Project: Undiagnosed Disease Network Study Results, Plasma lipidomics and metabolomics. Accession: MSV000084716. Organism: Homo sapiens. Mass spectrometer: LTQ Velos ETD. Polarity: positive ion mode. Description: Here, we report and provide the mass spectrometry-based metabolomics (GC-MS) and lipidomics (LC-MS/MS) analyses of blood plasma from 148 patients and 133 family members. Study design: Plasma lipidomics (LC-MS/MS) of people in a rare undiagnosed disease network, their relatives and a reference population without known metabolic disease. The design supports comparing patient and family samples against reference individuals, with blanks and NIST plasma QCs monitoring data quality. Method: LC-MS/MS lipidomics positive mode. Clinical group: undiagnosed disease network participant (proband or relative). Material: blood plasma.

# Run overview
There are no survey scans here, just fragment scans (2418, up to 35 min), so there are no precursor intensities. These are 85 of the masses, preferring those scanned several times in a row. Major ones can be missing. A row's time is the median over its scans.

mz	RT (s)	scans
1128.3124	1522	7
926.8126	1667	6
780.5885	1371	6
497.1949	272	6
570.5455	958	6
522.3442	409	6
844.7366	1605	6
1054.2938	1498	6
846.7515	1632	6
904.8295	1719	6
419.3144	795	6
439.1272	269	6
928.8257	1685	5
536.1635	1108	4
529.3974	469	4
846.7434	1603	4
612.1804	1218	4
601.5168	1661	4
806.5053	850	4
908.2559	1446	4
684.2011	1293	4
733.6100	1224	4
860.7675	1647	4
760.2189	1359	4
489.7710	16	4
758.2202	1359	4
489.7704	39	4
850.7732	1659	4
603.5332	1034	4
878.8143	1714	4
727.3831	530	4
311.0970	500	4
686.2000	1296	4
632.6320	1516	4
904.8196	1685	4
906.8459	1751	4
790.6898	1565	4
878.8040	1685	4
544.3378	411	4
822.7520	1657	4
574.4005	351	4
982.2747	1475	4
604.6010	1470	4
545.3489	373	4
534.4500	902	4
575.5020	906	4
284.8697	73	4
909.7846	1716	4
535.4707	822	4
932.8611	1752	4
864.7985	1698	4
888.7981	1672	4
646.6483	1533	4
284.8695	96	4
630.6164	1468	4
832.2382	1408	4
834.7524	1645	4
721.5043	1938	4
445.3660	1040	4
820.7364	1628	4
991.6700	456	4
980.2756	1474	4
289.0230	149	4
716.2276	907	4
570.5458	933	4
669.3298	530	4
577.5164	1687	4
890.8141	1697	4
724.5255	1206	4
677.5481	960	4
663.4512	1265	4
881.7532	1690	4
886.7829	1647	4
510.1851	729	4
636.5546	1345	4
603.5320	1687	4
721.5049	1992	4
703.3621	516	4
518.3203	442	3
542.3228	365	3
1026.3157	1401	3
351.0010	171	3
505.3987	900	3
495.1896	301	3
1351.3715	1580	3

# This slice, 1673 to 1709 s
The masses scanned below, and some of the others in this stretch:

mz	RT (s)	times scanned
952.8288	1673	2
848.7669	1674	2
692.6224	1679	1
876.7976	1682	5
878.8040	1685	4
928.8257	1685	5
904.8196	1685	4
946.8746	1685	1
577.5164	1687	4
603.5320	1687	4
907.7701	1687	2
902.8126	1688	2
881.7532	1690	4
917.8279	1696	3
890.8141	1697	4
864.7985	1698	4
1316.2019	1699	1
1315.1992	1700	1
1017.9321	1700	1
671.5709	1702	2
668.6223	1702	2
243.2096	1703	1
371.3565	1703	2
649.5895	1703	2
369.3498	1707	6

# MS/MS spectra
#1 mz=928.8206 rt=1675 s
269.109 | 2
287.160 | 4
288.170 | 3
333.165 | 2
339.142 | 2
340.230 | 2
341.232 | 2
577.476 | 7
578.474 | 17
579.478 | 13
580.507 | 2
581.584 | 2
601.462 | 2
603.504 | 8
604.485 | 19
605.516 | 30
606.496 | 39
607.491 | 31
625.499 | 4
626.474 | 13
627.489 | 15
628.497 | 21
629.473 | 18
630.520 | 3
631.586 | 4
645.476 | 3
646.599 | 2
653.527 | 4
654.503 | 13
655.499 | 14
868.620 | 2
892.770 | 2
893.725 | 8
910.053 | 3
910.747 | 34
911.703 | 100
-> Composition C59H108NO6+; not identified further. The selected precursor is its M+2 isotope peak.

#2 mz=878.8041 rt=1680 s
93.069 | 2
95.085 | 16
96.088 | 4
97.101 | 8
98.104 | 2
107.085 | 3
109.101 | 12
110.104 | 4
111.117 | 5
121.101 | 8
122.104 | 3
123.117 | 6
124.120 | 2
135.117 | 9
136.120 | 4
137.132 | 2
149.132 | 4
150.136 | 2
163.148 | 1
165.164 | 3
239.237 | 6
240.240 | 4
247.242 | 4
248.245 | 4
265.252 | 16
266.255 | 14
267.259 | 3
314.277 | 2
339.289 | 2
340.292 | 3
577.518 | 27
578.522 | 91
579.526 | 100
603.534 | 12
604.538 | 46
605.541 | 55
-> Best ion formula, uncertain: C55H106NO6+. The selected precursor is its M+2 isotope peak.

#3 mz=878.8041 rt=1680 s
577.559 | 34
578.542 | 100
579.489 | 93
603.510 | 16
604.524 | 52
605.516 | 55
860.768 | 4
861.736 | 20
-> Best ion formula, uncertain: C55H106NO6+. The selected precursor is its M+2 isotope peak.

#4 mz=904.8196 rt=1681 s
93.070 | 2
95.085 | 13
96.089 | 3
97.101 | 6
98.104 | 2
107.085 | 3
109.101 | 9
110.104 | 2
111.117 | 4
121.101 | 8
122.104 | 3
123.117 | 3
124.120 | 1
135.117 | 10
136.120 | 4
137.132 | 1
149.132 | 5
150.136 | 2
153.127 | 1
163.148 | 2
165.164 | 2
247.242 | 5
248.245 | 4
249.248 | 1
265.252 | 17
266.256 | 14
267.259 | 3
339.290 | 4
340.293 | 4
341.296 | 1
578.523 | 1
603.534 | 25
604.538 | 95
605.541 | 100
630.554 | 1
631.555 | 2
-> Composition C57H108NO6+; not identified further. The selected precursor is its M+2 isotope peak.

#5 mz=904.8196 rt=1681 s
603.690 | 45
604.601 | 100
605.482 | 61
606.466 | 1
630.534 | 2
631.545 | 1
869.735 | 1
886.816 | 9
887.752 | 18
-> Best ion formula, uncertain: C57H108NO6+. The selected precursor is its M+2 isotope peak.

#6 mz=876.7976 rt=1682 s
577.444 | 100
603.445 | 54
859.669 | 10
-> Composition C55H106NO6+; not identified further. A better scan would help confirm this. Some main peaks are unassigned, so the spectrum may be mixed.

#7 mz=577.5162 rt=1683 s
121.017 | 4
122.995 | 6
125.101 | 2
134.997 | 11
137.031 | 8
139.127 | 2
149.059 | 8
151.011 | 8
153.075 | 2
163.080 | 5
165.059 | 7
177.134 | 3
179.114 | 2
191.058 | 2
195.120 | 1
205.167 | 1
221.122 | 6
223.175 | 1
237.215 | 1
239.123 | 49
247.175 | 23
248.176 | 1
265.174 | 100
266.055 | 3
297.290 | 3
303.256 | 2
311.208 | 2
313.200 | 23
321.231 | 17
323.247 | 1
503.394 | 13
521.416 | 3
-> Composition C37H69O4+; not identified further. A better scan would help confirm this. Some main peaks are unassigned, so the spectrum may be mixed.

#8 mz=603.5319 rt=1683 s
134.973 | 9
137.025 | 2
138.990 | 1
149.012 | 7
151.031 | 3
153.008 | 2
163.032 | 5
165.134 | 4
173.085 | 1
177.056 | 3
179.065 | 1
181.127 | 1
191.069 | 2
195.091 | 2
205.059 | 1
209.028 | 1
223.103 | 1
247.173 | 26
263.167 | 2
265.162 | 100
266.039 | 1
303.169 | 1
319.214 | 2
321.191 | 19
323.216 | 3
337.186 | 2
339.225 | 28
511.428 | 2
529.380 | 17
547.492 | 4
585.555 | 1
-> Composition C39H71O4+; not identified further. A better scan would help confirm this. Some main peaks are unassigned, so the spectrum may be mixed.

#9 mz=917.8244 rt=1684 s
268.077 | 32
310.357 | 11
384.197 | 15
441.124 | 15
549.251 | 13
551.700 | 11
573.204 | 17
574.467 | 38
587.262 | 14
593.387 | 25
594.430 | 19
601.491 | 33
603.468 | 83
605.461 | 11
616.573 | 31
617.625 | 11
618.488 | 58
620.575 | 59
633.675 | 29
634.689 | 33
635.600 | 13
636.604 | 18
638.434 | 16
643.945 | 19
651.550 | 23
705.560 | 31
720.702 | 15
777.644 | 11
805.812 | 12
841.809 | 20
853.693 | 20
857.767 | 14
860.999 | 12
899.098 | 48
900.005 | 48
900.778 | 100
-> Best ion formula, uncertain: C57H109N2O6+. Another ion of the same compound would help confirm this.

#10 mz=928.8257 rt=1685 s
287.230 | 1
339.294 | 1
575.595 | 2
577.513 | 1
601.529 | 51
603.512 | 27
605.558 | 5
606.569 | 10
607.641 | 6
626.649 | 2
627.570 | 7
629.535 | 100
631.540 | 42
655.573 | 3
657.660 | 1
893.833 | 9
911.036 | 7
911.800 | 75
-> Composition C59H110NO6+; not identified further. A better scan would help confirm this.

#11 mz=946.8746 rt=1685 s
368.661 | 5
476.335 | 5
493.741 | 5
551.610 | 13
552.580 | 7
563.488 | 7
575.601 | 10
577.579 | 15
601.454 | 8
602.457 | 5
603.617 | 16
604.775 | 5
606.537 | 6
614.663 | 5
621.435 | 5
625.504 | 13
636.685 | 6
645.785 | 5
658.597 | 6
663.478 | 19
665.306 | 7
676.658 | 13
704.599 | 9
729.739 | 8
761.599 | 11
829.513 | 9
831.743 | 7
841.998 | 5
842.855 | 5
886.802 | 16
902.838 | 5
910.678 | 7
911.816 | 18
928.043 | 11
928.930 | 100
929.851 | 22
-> Best ion formula, uncertain: C60H116NO6+.

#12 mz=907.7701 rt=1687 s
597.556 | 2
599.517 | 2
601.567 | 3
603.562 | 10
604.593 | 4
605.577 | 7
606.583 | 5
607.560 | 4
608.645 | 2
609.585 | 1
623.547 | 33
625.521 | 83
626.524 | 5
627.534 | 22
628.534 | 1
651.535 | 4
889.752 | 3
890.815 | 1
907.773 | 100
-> Best ion formula, uncertain: C57H104NaO6+.

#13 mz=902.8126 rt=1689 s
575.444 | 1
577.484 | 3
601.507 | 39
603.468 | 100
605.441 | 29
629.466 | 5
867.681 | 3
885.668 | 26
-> Composition C57H108NO6+; not identified further. A better scan would help confirm this. Some main peaks are unassigned, so the spectrum may be mixed.

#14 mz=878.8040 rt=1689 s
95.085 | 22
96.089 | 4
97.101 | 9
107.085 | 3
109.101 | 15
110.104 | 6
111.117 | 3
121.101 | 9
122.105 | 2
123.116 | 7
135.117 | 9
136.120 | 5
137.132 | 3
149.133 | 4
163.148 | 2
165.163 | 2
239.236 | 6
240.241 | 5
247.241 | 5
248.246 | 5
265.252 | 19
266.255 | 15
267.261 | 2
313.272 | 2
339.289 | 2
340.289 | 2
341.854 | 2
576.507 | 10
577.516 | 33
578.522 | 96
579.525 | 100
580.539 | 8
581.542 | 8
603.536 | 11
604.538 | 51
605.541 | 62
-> Best ion formula, uncertain: C55H106NO6+. The selected precursor is its M+2 isotope peak.

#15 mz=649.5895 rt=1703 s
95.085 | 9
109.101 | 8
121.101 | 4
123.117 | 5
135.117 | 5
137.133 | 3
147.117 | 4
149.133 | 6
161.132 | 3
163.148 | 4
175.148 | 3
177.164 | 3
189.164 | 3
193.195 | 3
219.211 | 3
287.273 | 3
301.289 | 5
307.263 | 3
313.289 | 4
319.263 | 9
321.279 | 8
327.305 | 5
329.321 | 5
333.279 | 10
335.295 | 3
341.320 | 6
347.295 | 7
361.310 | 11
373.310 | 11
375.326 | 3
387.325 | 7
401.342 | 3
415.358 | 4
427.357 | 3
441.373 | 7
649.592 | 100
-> Best ion formula, uncertain: C45H77O2+. (p = 0.77).
Peak formulas, by exact mass:
95.085 = C7H11+
109.101 = C8H13+
121.101 = C9H13+
123.117 = C9H15+
135.117 = C10H15+
137.133 = C10H17+
147.117 = C11H15+
149.133 = C11H17+
161.132 = C12H17+
163.148 = C12H19+
175.148 = C13H19+
177.164 = C13H21+
189.164 = C14H21+
193.195 = C14H25+
219.211 = C16H27+
287.273 = C21H35+
301.289 = C22H37+
307.263 = C20H35O2+
313.289 = C23H37+
319.263 = C21H35O2+
321.279 = C21H37O2+
327.305 = C24H39+
329.321 = C24H41+
333.279 = C22H37O2+
335.295 = C22H39O2+
341.320 = C25H41+
347.295 = C23H39O2+
361.310 = C24H41O2+
373.310 = C25H41O2+
375.326 = C25H43O2+
387.325 = C26H43O2+
401.342 = C27H45O2+
415.358 = C28H47O2+
427.357 = C29H47O2+
441.373 = C30H49O2+
649.592 = precursor

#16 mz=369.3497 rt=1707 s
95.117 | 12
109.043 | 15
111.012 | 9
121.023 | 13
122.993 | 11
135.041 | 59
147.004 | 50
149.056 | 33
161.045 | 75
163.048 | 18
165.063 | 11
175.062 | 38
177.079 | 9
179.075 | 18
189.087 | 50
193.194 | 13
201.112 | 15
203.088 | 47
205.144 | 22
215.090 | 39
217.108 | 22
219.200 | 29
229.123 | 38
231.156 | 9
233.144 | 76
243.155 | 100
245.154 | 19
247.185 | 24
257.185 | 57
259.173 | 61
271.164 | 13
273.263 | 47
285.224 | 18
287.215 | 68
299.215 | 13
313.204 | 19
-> Best ion formula, uncertain: C27H45+. A better scan would help confirm this. Some main peaks are unassigned, so the spectrum may be mixed.

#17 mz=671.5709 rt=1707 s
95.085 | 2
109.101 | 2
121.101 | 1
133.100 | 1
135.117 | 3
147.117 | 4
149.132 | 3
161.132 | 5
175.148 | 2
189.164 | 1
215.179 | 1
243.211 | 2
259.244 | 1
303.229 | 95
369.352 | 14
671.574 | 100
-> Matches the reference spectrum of CE 18:2: C45H76O2, ion [M+Na]+. The chain is known only by its carbons and double bonds.
Peak formulas, by exact mass:
121.101 = C9H13+
161.132 = C12H17+
303.229 = C18H32NaO2+
369.352 = C27H45+
671.574 = precursor

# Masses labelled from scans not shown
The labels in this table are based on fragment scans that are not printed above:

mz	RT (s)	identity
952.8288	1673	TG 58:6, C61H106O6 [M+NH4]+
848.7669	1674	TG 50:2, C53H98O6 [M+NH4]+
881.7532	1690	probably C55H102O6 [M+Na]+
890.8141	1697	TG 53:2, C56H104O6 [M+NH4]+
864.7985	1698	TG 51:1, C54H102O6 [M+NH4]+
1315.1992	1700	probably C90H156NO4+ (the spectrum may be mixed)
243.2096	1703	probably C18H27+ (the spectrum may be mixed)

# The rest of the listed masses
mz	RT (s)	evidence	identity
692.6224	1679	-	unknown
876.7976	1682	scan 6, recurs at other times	probably C55H106NO6+ (the spectrum may be mixed) (perhaps background, or a peak's tail)
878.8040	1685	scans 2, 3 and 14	perhaps an isotope peak of C55H106NO6+
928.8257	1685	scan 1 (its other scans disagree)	perhaps an isotope peak of C59H108NO6+
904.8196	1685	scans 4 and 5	perhaps an isotope peak of C57H108NO6+
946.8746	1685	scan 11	tentatively C60H116NO6+
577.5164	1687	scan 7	probably C37H69O4+ (the spectrum may be mixed)
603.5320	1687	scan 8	probably C39H71O4+ (the spectrum may be mixed)
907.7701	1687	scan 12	tentatively C57H104NaO6+
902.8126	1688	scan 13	probably C57H108NO6+ (the spectrum may be mixed)
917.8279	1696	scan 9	tentatively C57H109N2O6+
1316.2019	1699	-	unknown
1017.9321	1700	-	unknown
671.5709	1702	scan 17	putatively CE 18:2, C45H76O2 [M+Na]+
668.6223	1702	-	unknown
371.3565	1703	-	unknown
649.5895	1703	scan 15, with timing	probably [M+H]+ of the molecule that gives 671.5709 (putatively CE 18:2)
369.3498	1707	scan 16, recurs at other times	tentatively C27H45+ (the spectrum may be mixed) (perhaps background, or a peak's tail)

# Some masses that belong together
- At 1702 s, 2 masses probably come from one molecule, putatively CE 18:2 (C45H76O2): 671.5709 [M+Na]+ and 649.5895 [M+H]+.